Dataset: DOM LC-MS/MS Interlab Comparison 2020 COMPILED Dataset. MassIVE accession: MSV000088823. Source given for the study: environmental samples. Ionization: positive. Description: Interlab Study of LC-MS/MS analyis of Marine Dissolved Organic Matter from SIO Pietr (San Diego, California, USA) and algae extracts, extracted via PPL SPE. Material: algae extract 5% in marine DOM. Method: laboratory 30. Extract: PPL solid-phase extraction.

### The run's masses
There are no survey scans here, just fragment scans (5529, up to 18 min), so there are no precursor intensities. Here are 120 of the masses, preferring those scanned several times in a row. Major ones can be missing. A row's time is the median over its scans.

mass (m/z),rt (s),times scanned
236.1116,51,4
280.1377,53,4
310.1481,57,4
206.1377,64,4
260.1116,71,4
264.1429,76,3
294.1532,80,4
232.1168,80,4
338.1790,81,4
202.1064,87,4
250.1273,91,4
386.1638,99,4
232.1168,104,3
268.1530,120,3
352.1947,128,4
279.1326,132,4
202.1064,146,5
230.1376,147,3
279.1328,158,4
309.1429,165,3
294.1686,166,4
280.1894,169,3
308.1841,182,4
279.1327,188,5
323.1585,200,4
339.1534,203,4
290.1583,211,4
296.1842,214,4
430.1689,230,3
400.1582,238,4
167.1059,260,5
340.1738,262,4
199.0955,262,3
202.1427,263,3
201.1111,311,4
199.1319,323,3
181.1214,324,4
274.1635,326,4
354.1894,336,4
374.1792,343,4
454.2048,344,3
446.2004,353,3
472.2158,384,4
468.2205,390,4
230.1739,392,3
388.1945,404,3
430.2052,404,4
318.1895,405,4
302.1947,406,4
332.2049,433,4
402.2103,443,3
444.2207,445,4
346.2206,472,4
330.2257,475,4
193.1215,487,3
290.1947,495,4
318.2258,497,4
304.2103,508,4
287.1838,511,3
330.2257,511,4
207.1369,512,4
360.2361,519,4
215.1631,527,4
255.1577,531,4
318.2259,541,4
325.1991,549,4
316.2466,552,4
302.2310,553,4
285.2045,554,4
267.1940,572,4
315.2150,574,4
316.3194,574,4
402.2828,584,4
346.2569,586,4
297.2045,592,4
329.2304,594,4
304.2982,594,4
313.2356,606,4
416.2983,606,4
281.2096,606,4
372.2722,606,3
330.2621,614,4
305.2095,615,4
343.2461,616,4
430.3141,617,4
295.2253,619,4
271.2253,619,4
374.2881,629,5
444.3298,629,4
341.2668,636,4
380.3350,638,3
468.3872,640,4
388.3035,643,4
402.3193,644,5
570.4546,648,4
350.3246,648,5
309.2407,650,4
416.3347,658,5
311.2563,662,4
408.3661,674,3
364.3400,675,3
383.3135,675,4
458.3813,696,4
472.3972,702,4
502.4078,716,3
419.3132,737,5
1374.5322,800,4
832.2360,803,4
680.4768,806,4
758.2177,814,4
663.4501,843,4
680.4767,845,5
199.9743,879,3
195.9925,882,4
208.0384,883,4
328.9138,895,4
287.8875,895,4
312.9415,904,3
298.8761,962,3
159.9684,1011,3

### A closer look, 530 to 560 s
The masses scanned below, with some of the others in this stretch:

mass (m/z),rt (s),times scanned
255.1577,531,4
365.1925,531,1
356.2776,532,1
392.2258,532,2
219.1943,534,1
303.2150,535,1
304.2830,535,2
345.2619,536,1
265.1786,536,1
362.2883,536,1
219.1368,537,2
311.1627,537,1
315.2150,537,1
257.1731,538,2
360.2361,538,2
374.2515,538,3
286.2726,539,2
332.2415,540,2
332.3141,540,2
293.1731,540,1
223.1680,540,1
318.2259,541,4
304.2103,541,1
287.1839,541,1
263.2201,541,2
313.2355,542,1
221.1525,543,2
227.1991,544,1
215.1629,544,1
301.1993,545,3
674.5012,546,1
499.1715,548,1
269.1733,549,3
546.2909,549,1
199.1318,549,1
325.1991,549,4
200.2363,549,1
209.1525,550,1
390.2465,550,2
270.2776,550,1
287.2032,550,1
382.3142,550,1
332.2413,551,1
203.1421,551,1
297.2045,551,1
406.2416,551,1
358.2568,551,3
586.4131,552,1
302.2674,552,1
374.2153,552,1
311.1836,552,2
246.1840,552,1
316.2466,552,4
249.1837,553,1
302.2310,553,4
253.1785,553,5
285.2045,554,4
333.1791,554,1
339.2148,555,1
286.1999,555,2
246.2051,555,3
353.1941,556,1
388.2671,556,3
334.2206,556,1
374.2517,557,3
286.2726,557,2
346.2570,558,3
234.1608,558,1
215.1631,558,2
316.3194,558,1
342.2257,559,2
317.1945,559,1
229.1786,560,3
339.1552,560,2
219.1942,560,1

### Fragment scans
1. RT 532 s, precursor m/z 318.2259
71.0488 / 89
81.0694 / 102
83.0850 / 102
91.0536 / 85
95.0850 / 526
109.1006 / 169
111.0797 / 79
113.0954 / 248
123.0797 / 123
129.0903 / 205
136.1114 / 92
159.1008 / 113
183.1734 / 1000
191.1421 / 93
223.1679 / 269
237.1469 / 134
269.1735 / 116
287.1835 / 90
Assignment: Composition C16H32NO5+; not identified further.
Annotated peaks:
  71.0488 C4H7O+
  81.0694 C6H9+
  83.0850 C6H11+
  91.0536 C7H7+
  95.0850 C7H11+
  109.1006 C8H13+
  111.0797 C7H11O+
  113.0954 C7H13O+
  123.0797 C8H11O+
  129.0903 C7H13O2+
  159.1008 C8H15O3+
  183.1734 C12H23O+
  191.1421 C13H19O+
  223.1679 C14H23O2+
  237.1469 C14H21O3+
  269.1735 C15H25O4+
  287.1835 C15H27O5+

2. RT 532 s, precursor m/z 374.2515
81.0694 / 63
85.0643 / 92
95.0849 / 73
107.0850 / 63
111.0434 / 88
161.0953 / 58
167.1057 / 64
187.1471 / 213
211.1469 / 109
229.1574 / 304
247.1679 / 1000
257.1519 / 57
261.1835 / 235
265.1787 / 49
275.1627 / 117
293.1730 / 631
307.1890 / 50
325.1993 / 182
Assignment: C19H36NO6+; most likely C19H32O6 as [M+NH4]+. No structure assigned.
Annotated peaks:
  81.0694 C6H9+
  85.0643 C5H9O+
  95.0849 C7H11+
  107.0850 C8H11+
  111.0434 C6H7O2+
  161.0953 C11H13O+
  167.1057 C10H15O2+
  187.1471 C14H19+
  211.1469 C16H19+
  229.1574 C16H21O+
  247.1679 C16H23O2+
  257.1519 C17H21O2+
  261.1835 C17H25O2+
  265.1787 C16H25O3+
  275.1627 C17H23O3+
  293.1730 C17H25O4+
  307.1890 C18H27O4+
  325.1993 C18H29O5+

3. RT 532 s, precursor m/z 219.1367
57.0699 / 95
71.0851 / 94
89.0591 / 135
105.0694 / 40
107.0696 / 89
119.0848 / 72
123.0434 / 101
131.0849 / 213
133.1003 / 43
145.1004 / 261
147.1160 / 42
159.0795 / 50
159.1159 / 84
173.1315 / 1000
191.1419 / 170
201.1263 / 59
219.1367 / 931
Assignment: Composition C14H19O2+; not identified further.
Annotated peaks:
  57.0699 C4H9+
  71.0851 C5H11+
  105.0694 C8H9+
  119.0848 C9H11+
  123.0434 C7H7O2+
  131.0849 C10H11+
  133.1003 C10H13+
  145.1004 C11H13+
  147.1160 C11H15+
  159.0795 C11H11O+
  159.1159 C12H15+
  173.1315 C13H17+
  191.1419 C13H19O+
  201.1263 C14H17O+
  219.1367 C14H19O2+ (precursor)

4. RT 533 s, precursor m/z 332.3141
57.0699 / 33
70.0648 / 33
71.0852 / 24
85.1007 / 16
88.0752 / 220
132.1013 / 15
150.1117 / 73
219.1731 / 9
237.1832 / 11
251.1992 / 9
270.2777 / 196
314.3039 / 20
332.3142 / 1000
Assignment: Composition C19H42NO3+; not identified further.
Annotated peaks:
  57.0699 C4H9+
  70.0648 C4H8N+
  71.0852 C5H11+
  85.1007 C6H13+
  88.0752 C4H10NO+
  132.1013 C6H14NO2+
  150.1117 C6H16NO3+
  270.2777 C17H36NO+
  314.3039 C19H40NO2+
  332.3142 C19H42NO3+ (precursor)

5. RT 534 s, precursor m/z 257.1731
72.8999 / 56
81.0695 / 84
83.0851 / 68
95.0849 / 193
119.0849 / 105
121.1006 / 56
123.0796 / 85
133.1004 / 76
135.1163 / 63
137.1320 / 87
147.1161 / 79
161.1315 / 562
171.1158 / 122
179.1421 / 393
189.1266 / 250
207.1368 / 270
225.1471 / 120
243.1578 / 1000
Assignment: Composition C14H25O4+; not identified further.
Annotated peaks:
  81.0695 C6H9+
  83.0851 C6H11+
  95.0849 C7H11+
  119.0849 C9H11+
  121.1006 C9H13+
  123.0796 C8H11O+
  133.1004 C10H13+
  135.1163 C10H15+
  137.1320 C10H17+
  147.1161 C11H15+
  161.1315 C12H17+
  171.1158 C13H15+
  179.1421 C12H19O+
  189.1266 C13H17O+
  207.1368 C13H19O2+
  225.1471 C13H21O3+
  243.1578 C13H23O4+

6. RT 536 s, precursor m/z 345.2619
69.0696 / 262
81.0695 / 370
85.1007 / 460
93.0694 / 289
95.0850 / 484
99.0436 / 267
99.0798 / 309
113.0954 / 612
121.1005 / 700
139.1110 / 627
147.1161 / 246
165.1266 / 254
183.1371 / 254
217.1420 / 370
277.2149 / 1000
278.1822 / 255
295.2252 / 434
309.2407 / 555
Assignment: Tentatively the lipid FA 18:1;O3 methyl ester (C19H36O5, [M+H]+).
Annotated peaks:
  69.0696 C5H9+
  81.0695 C6H9+
  85.1007 C6H13+
  93.0694 C7H9+
  95.0850 C7H11+
  99.0436 C5H7O2+
  99.0798 C6H11O+
  113.0954 C7H13O+
  121.1005 C9H13+
  139.1110 C9H15O+
  147.1161 C11H15+
  165.1266 C11H17O+
  183.1371 C11H19O2+
  217.1420 C11H21O4+
  277.2149 C18H29O2+
  295.2252 C18H31O3+
  309.2407 C19H33O3+

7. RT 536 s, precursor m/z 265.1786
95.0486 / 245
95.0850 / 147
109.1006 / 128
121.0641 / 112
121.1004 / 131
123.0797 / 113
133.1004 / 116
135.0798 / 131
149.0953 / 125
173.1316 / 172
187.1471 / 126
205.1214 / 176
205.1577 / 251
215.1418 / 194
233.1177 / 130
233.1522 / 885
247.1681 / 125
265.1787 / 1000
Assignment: Composition C16H25O3+; not identified further.
Annotated peaks:
  95.0486 C6H7O+
  95.0850 C7H11+
  109.1006 C8H13+
  121.0641 C8H9O+
  121.1004 C9H13+
  123.0797 C8H11O+
  133.1004 C10H13+
  135.0798 C9H11O+
  149.0953 C10H13O+
  173.1316 C13H17+
  187.1471 C14H19+
  205.1214 C13H17O2+
  205.1577 C14H21O+
  215.1418 C15H19O+
  233.1522 C15H21O2+
  247.1681 C16H23O2+
  265.1787 C16H25O3+ (precursor)

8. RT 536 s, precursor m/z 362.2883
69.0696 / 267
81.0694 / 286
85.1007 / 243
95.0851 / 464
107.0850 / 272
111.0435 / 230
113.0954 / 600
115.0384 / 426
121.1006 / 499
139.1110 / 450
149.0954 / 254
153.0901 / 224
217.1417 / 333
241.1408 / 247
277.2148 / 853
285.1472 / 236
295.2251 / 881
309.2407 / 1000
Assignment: Elutes with scan 6, and the two masses fit one molecule, C19H36O5, as [M+H]+ there and [M+NH4]+ here. So this ion is probably C19H40NO5+.
Annotated peaks:
  69.0696 C5H9+
  81.0694 C6H9+
  85.1007 C6H13+
  95.0851 C7H11+
  107.0850 C8H11+
  111.0435 C6H7O2+
  113.0954 C7H13O+
  115.0384 C5H7O3+
  121.1006 C9H13+
  139.1110 C9H15O+
  149.0954 C10H13O+
  153.0901 C9H13O2+
  217.1417 C11H21O4+
  277.2148 C18H29O2+
  295.2251 C18H31O3+
  309.2407 C19H33O3+

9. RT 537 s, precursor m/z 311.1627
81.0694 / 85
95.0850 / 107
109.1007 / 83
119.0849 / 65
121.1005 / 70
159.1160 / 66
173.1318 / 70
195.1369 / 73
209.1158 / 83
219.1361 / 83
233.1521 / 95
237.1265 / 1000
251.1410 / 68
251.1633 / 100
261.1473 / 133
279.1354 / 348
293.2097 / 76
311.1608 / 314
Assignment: Composition C20H23O3+; not identified further.
Annotated peaks:
  81.0694 C6H9+
  95.0850 C7H11+
  109.1007 C8H13+
  119.0849 C9H11+
  121.1005 C9H13+
  159.1160 C12H15+
  173.1318 C13H17+
  195.1369 C12H19O2+
  209.1158 C12H17O3+
  219.1361 C14H19O2+
  237.1265 C17H17O+
  251.1410 C18H19O+
  261.1473 C16H21O3+
  311.1608 C20H23O3+ (precursor)

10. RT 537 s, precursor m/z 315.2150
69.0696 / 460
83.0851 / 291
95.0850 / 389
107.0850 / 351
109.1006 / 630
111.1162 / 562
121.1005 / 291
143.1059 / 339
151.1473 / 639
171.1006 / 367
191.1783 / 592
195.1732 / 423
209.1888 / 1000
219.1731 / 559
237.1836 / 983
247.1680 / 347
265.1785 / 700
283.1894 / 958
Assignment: C17H31O5+; most likely C17H30O5 as [M+H]+. No structure assigned.
Annotated peaks:
  69.0696 C5H9+
  83.0851 C6H11+
  95.0850 C7H11+
  107.0850 C8H11+
  109.1006 C8H13+
  111.1162 C8H15+
  121.1005 C9H13+
  143.1059 C8H15O2+
  151.1473 C11H19+
  171.1006 C9H15O3+
  191.1783 C14H23+
  195.1732 C13H23O+
  209.1888 C14H25O+
  219.1731 C15H23O+
  237.1836 C15H25O2+
  247.1680 C16H23O2+
  265.1785 C16H25O3+
  283.1894 C16H27O4+

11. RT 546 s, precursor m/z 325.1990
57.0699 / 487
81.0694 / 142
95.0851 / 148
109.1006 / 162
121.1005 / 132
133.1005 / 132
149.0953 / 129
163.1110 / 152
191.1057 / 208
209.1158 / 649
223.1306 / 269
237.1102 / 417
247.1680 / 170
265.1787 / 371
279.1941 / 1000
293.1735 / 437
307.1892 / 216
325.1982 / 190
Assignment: Composition C18H29O5+; not identified further.
Annotated peaks:
  57.0699 C4H9+
  81.0694 C6H9+
  95.0851 C7H11+
  109.1006 C8H13+
  121.1005 C9H13+
  133.1005 C10H13+
  149.0953 C10H13O+
  163.1110 C11H15O+
  191.1057 C12H15O2+
  209.1158 C12H17O3+
  237.1102 C13H17O4+
  247.1680 C16H23O2+
  265.1787 C16H25O3+
  279.1941 C17H27O3+
  293.1735 C17H25O4+
  307.1892 C18H27O4+
  325.1982 C18H29O5+ (precursor)

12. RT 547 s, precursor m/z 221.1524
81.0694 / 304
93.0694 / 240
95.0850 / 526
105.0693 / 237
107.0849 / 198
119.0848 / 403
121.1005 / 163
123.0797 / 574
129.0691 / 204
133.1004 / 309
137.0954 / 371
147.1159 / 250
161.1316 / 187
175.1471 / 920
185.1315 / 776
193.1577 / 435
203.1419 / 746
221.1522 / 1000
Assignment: Composition C14H21O2+; not identified further.
Annotated peaks:
  81.0694 C6H9+
  93.0694 C7H9+
  95.0850 C7H11+
  105.0693 C8H9+
  107.0849 C8H11+
  119.0848 C9H11+
  121.1005 C9H13+
  123.0797 C8H11O+
  133.1004 C10H13+
  137.0954 C9H13O+
  147.1159 C11H15+
  161.1316 C12H17+
  175.1471 C13H19+
  185.1315 C14H17+
  193.1577 C13H21O+
  203.1419 C14H19O+
  221.1522 C14H21O2+ (precursor)

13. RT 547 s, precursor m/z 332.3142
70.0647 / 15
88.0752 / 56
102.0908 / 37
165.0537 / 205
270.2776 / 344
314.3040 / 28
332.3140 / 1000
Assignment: Composition C19H42NO3+; not identified further.
Annotated peaks:
  70.0647 C4H8N+
  88.0752 C4H10NO+
  102.0908 C5H12NO+
  270.2776 C17H36NO+
  314.3040 C19H40NO2+
  332.3140 C19H42NO3+ (precursor)

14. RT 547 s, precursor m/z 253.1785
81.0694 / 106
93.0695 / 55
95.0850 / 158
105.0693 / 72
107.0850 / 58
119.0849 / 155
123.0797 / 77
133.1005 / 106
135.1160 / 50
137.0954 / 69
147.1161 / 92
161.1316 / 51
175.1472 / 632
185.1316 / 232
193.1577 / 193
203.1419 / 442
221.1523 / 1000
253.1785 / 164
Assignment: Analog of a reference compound (CC(C(=O)O)=C1CCC2(C)CCC(O)C(C)C2C1=O); mass difference -13.9793, +H2 -O. 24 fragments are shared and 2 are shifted. That gives C15H24O3 ([M+H]+). Suggests a carbonyl reduced to CH2. The link is tentative.
Annotated peaks:
  81.0694 C6H9+
  93.0695 C7H9+
  95.0850 C7H11+
  105.0693 C8H9+
  107.0850 C8H11+
  119.0849 C9H11+
  123.0797 C8H11O+
  133.1005 C10H13+
  135.1160 C10H15+
  137.0954 C9H13O+
  147.1161 C11H15+
  161.1316 C12H17+
  175.1472 C13H19+
  185.1316 C14H17+
  193.1577 C13H21O+
  203.1419 C14H19O+
  221.1523 C14H21O2+
  253.1785 C15H25O3+ (precursor)

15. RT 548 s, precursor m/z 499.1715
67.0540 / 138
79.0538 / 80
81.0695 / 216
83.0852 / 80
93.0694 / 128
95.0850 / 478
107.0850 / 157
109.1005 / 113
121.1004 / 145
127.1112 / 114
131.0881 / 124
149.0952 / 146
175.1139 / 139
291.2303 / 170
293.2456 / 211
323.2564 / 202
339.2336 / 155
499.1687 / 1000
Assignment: Low-mass fragments fit 149.0952 C10H13O+, 127.1112 C8H15O+, 121.1004 C9H13+, 109.1005 C8H13+, 107.0850 C8H11+, 95.0850 C7H11+, 93.0694 C7H9+, 83.0852 C6H11+, 81.0695 C6H9+, 79.0538 C6H7+, 67.0540 C5H7+. No formula scored well. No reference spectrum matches.

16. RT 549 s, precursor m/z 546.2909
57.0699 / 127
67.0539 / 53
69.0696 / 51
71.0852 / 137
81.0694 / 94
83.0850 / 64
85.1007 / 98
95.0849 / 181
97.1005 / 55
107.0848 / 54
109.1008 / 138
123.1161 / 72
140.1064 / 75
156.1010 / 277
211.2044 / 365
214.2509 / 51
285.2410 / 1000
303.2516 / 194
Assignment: Best ion formula, uncertain: C23H48NO11S+.
Annotated peaks:
  57.0699 C4H9+
  67.0539 C5H7+
  69.0696 C5H9+
  71.0852 C5H11+
  81.0694 C6H9+
  83.0850 C6H11+
  85.1007 C6H13+
  95.0849 C7H11+
  97.1005 C7H13+
  107.0848 C8H11+
  109.1008 C8H13+
  123.1161 C9H15+
  156.1010 C8H14NO2+
  211.2044 C14H27O+
  214.2509 C14H32N+
  285.2410 C17H33O3+
  303.2516 C17H35O4+

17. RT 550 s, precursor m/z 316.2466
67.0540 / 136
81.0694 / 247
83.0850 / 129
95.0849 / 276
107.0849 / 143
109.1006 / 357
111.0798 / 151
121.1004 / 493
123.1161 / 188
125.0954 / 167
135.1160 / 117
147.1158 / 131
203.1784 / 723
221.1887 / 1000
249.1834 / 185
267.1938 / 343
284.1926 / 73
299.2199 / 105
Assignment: Composition C17H34NO4+; not identified further.
Annotated peaks:
  67.0540 C5H7+
  81.0694 C6H9+
  83.0850 C6H11+
  95.0849 C7H11+
  107.0849 C8H11+
  109.1006 C8H13+
  111.0798 C7H11O+
  121.1004 C9H13+
  123.1161 C9H15+
  125.0954 C8H13O+
  135.1160 C10H15+
  147.1158 C11H15+
  203.1784 C15H23+
  221.1887 C15H25O+
  249.1834 C16H25O2+
  267.1938 C16H27O3+
  299.2199 C17H31O4+

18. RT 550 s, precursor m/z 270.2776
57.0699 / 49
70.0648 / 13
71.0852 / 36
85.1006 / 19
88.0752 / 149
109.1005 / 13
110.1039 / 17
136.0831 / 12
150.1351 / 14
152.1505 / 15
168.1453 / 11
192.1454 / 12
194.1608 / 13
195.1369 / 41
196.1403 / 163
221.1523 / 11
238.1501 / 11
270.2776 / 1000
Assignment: C17H36NO+; most likely C17H35NO as [M+H]+. No structure assigned.
Annotated peaks:
  57.0699 C4H9+
  70.0648 C4H8N+
  71.0852 C5H11+
  85.1006 C6H13+
  88.0752 C4H10NO+
  109.1005 C8H13+
  270.2776 C17H36NO+ (precursor)

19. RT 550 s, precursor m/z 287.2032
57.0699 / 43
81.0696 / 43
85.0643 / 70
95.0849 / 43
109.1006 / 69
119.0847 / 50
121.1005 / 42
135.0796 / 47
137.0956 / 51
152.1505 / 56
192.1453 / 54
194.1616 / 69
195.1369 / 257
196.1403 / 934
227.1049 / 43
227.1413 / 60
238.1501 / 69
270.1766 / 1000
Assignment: Best ion formula, uncertain: C15H28NO4+. What was isolated is the M+1 isotope of that ion.

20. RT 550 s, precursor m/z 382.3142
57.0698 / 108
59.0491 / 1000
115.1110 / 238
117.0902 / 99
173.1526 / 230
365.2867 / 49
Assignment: C19H44NO6+; most likely C19H40O6 as [M+NH4]+. No structure assigned.
Ranked candidates for C19H40O6 [M+NH4]+:
  5,8,11,14-tetramethyl-4,7,10,13,16-pentaoxaicosan-2-ol, CCCCOCC(C)OCC(C)OCC(C)OCC(C)OCC(C)O (0.21)
  CCCCOC(C)COC(C)COC(C)COC(C)COC(C)CO (0.10)
  CC(C)COC(C)COC(C)COC(C)COC(C)COC(C)CO (0.06)
  other (0.63)
Annotated peaks:
  57.0698 C4H9+
  59.0491 C3H7O+
  115.1110 C7H15O+
  117.0902 C6H13O2+
  173.1526 C10H21O2+

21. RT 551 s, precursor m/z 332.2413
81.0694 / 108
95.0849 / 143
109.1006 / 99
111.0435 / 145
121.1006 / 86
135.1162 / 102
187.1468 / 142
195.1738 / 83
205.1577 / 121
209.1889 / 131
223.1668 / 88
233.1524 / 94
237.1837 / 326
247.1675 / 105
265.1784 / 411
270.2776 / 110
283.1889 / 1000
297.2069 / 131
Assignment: C17H34NO5+; most likely C17H30O5 as [M+NH4]+. No structure assigned.
Annotated peaks:
  81.0694 C6H9+
  95.0849 C7H11+
  109.1006 C8H13+
  111.0435 C6H7O2+
  121.1006 C9H13+
  135.1162 C10H15+
  187.1468 C14H19+
  195.1738 C13H23O+
  205.1577 C14H21O+
  209.1889 C14H25O+
  233.1524 C15H21O2+
  237.1837 C15H25O2+
  247.1675 C16H23O2+
  265.1784 C16H25O3+
  283.1889 C16H27O4+

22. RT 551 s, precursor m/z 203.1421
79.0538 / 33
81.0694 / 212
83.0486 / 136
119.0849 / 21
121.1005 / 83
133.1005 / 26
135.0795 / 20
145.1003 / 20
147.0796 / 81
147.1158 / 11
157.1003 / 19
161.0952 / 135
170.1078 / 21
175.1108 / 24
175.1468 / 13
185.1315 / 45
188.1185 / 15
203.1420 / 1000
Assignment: Composition C14H19O+; not identified further.
Annotated peaks:
  79.0538 C6H7+
  81.0694 C6H9+
  83.0486 C5H7O+
  119.0849 C9H11+
  121.1005 C9H13+
  133.1005 C10H13+
  135.0795 C9H11O+
  145.1003 C11H13+
  147.0796 C10H11O+
  147.1158 C11H15+
  157.1003 C12H13+
  161.0952 C11H13O+
  175.1108 C12H15O+
  175.1468 C13H19+
  185.1315 C14H17+
  203.1420 C14H19O+ (precursor)

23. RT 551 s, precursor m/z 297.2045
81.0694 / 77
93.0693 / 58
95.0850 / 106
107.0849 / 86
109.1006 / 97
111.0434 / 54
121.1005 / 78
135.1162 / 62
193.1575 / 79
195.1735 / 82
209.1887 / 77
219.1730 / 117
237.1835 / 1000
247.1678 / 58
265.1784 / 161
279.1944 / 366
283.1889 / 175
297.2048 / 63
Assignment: Elutes with scan 21, and together they fit one molecule, C17H30O5, as [M+NH4]+ there and [M+H-H2O]+ here. So this ion is probably C17H29O4+.
Annotated peaks:
  81.0694 C6H9+
  93.0693 C7H9+
  95.0850 C7H11+
  107.0849 C8H11+
  109.1006 C8H13+
  111.0434 C6H7O2+
  121.1005 C9H13+
  135.1162 C10H15+
  193.1575 C13H21O+
  195.1735 C13H23O+
  209.1887 C14H25O+
  219.1730 C15H23O+
  237.1835 C15H25O2+
  247.1678 C16H23O2+
  265.1784 C16H25O3+
  279.1944 C17H27O3+
  283.1889 C16H27O4+
  297.2048 C17H29O4+ (precursor)

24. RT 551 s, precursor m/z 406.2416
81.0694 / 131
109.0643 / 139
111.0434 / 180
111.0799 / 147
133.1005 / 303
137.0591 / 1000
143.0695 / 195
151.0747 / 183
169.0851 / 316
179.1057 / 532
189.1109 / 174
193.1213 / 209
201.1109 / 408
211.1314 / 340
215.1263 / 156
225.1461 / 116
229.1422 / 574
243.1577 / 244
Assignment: C19H36NO8+; most likely C19H32O8 as [M+NH4]+. No structure assigned.
Annotated peaks:
  81.0694 C6H9+
  109.0643 C7H9O+
  111.0434 C6H7O2+
  111.0799 C7H11O+
  133.1005 C10H13+
  137.0591 C8H9O2+
  143.0695 C7H11O3+
  151.0747 C9H11O2+
  169.0851 C9H13O3+
  179.1057 C11H15O2+
  189.1109 C9H17O4+
  193.1213 C12H17O2+
  201.1109 C10H17O4+
  211.1314 C12H19O3+
  215.1263 C11H19O4+
  229.1422 C12H21O4+
  243.1577 C13H23O4+

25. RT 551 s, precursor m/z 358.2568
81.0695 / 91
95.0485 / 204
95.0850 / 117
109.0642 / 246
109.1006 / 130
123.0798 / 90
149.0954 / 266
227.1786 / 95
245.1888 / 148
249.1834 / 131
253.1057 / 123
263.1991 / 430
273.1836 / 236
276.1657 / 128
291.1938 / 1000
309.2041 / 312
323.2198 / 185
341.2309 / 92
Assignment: Composition C19H36NO5+; not identified further.
Annotated peaks:
  81.0695 C6H9+
  95.0485 C6H7O+
  95.0850 C7H11+
  109.0642 C7H9O+
  109.1006 C8H13+
  123.0798 C8H11O+
  149.0954 C10H13O+
  227.1786 C17H23+
  245.1888 C17H25O+
  249.1834 C16H25O2+
  263.1991 C17H27O2+
  273.1836 C18H25O2+
  291.1938 C18H27O3+
  309.2041 C18H29O4+
  323.2198 C19H31O4+
  341.2309 C19H33O5+

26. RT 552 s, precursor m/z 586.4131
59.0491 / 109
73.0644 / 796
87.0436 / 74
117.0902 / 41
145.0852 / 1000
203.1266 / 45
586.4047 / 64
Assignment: C28H60NO11+; most likely C28H56O11 as [M+NH4]+. No structure assigned.
Annotated peaks:
  59.0491 C3H7O+
  73.0644 C4H9O+
  87.0436 C4H7O2+
  117.0902 C6H13O2+
  145.0852 C7H13O3+
  203.1266 C10H19O4+

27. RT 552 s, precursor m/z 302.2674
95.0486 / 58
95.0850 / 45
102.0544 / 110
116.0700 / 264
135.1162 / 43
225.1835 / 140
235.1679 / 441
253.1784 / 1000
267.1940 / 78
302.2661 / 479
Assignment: Best ion formula, uncertain: C17H36NO3+. Some main peaks are unassigned, so the spectrum may be mixed.

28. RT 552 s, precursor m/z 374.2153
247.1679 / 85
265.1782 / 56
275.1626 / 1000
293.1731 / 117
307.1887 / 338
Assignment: Composition C18H32NO7+; not identified further.
Annotated peaks:
  247.1679 C16H23O2+
  265.1782 C16H25O3+
  275.1626 C17H23O3+
  293.1731 C17H25O4+

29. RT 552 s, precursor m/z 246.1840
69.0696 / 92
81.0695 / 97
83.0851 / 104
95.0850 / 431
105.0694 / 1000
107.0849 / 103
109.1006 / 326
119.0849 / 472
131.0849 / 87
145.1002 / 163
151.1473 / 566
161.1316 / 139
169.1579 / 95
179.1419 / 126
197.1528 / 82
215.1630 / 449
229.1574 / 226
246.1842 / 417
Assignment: Best ion formula, uncertain: C16H24NO+.
Annotated peaks:
  69.0696 C5H9+
  81.0695 C6H9+
  83.0851 C6H11+
  95.0850 C7H11+
  105.0694 C8H9+
  107.0849 C8H11+
  109.1006 C8H13+
  119.0849 C9H11+
  131.0849 C10H11+
  145.1002 C11H13+
  151.1473 C11H19+
  161.1316 C12H17+
  169.1579 C11H21O+
  179.1419 C12H19O+
  229.1574 C16H21O+
  246.1842 C16H24NO+ (precursor)

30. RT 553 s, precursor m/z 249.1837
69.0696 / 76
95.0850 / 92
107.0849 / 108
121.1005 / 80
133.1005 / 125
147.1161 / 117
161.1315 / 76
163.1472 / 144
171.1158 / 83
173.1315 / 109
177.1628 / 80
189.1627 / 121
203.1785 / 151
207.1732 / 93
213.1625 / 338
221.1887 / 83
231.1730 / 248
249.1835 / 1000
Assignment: Composition C16H25O2+; not identified further.
Annotated peaks:
  69.0696 C5H9+
  95.0850 C7H11+
  107.0849 C8H11+
  121.1005 C9H13+
  133.1005 C10H13+
  147.1161 C11H15+
  161.1315 C12H17+
  163.1472 C12H19+
  171.1158 C13H15+
  173.1315 C13H17+
  177.1628 C13H21+
  189.1627 C14H21+
  203.1785 C15H23+
  207.1732 C14H23O+
  213.1625 C16H21+
  221.1887 C15H25O+
  231.1730 C16H23O+
  249.1835 C16H25O2+ (precursor)

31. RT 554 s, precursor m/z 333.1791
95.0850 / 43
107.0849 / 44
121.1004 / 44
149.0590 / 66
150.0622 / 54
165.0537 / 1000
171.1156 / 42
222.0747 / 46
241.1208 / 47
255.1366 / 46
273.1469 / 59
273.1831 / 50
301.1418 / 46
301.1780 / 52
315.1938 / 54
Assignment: Likely Isoxaben, CCC(C)(CC)c1cc(NC(=O)c2c(OC)cccc2OC)on1 or a close isomer (C18H24N2O4, [M+H]+).
Ranked candidates for C18H24N2O4 [M+H]+:
  Isoxaben, CCC(C)(CC)c1cc(NC(=O)c2c(OC)cccc2OC)on1 (0.18)
  other (0.82)
Annotated peaks:
  95.0850 C7H11+
  107.0849 C8H11+
  121.1004 C9H13+
  149.0590 C9H9O2+
  165.0537 C9H9O3+
  171.1156 C13H15+
  222.0747 C11H12NO4+
  241.1208 C16H17O2+
  255.1366 C17H19O2+
  273.1469 C17H21O3+

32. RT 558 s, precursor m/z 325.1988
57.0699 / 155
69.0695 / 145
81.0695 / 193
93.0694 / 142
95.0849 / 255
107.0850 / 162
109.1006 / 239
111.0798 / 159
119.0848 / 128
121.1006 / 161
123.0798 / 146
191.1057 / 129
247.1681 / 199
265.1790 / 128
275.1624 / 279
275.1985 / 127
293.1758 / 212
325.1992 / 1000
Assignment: Composition C18H29O5+; not identified further.
Annotated peaks:
  57.0699 C4H9+
  69.0695 C5H9+
  81.0695 C6H9+
  93.0694 C7H9+
  95.0849 C7H11+
  107.0850 C8H11+
  109.1006 C8H13+
  111.0798 C7H11O+
  119.0848 C9H11+
  121.1006 C9H13+
  123.0798 C8H11O+
  191.1057 C12H15O2+
  247.1681 C16H23O2+
  265.1790 C16H25O3+
  275.1624 C17H23O3+
  325.1992 C18H29O5+ (precursor)

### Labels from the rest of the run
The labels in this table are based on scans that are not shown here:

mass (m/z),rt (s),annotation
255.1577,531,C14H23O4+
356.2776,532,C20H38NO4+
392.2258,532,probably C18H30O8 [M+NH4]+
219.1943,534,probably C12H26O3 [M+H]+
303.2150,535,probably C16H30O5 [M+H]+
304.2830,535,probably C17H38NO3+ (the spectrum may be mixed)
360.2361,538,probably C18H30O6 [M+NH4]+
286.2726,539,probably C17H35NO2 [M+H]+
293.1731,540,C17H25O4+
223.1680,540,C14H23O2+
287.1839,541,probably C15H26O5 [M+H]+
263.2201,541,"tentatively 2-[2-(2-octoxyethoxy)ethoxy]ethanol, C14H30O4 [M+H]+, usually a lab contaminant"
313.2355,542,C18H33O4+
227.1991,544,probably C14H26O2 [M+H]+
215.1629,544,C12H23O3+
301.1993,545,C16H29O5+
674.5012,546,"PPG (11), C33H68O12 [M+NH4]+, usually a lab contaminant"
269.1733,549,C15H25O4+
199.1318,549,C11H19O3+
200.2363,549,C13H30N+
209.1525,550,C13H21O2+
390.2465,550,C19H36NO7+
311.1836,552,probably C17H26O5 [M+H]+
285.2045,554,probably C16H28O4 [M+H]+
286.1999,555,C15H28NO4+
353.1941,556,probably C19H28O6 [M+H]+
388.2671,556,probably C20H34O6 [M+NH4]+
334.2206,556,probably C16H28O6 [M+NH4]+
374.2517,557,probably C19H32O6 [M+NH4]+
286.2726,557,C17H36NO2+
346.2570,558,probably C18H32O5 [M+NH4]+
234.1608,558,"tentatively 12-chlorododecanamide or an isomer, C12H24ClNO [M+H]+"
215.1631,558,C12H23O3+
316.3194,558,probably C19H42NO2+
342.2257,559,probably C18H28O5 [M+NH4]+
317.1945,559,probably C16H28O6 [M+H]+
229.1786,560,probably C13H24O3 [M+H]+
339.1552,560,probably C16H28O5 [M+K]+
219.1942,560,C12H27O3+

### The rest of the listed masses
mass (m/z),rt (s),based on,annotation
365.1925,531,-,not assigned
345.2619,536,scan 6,"tentatively FA 18:1;O3 methyl ester, C19H36O5 [M+H]+"
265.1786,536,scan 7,C16H25O3+
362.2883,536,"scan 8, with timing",probably [M+NH4]+ of the molecule that gives 345.2619 (tentatively FA 18:1;O3 methyl ester)
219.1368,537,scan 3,C14H19O2+
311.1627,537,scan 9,C20H23O3+
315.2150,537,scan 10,probably C17H30O5 [M+H]+
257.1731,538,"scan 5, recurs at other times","C14H25O4+ (perhaps background, or a peak's tail)"
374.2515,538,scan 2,probably C19H32O6 [M+NH4]+
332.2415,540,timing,probably [M+NH4]+ of the molecule that gives 315.2150 (C17H30O5)
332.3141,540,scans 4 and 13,C19H42NO3+
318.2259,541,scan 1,C16H32NO5+
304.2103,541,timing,probably [M+NH4]+ of the molecule that gives 287.1839 (C15H26O5)
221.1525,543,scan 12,C14H21O2+
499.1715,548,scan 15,not assigned
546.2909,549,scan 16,tentatively C23H48NO11S+
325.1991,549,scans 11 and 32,C18H29O5+
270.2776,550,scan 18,probably C17H35NO [M+H]+
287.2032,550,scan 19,perhaps an isotope peak of C15H28NO4+
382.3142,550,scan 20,probably C19H40O6 [M+NH4]+
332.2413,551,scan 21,probably C17H30O5 [M+NH4]+
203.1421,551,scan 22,C14H19O+
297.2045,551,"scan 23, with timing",probably [M+H-H2O]+ of the molecule that gives 332.2413 (C17H30O5)
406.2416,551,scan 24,probably C19H32O8 [M+NH4]+
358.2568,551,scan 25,C19H36NO5+
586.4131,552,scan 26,probably C28H56O11 [M+NH4]+
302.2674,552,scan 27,tentatively C17H36NO3+ (the spectrum may be mixed)
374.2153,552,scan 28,C18H32NO7+
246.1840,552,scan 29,tentatively C16H24NO+
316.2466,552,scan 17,C17H34NO4+
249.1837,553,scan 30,C16H25O2+
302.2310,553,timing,probably [M+NH4]+ of the molecule that gives 285.2045 (C16H28O4)
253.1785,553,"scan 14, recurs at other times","probably C15H24O3 [M+H]+ (perhaps background, or a peak's tail)"
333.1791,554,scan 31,"likely Isoxaben or an isomer, C18H24N2O4 [M+H]+"
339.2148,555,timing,probably [M+H-H2O]+ of the molecule that gives 374.2517 (C19H32O6)
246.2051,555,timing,probably [M+NH4]+ of the molecule that gives 229.1786 (C13H24O3)

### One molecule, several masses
- At 536 s, 2 masses probably come from one molecule, tentatively FA 18:1;O3 methyl ester (C19H36O5): 345.2619 [M+H]+ and 362.2883 [M+NH4]+.
- At 537 s, 2 masses probably come from one molecule, C17H30O5: 315.2150 [M+H]+ and 332.2415 [M+NH4]+.
- At 541 s, 2 masses probably come from one molecule, C15H26O5: 287.1839 [M+H]+ and 304.2103 [M+NH4]+.
- At 551 s, 2 masses probably come from one molecule, C17H30O5: 332.2413 [M+NH4]+ and 297.2045 [M+H-H2O]+.
- At 554 s, 2 masses probably come from one molecule, C16H28O4: 285.2045 [M+H]+ and 302.2310 [M+NH4]+.
- At 557 s, 2 masses probably come from one molecule, C19H32O6: 374.2517 [M+NH4]+ and 339.2148 [M+H-H2O]+.
- At 560 s, 2 masses probably come from one molecule, C13H24O3: 229.1786 [M+H]+ and 246.2051 [M+NH4]+.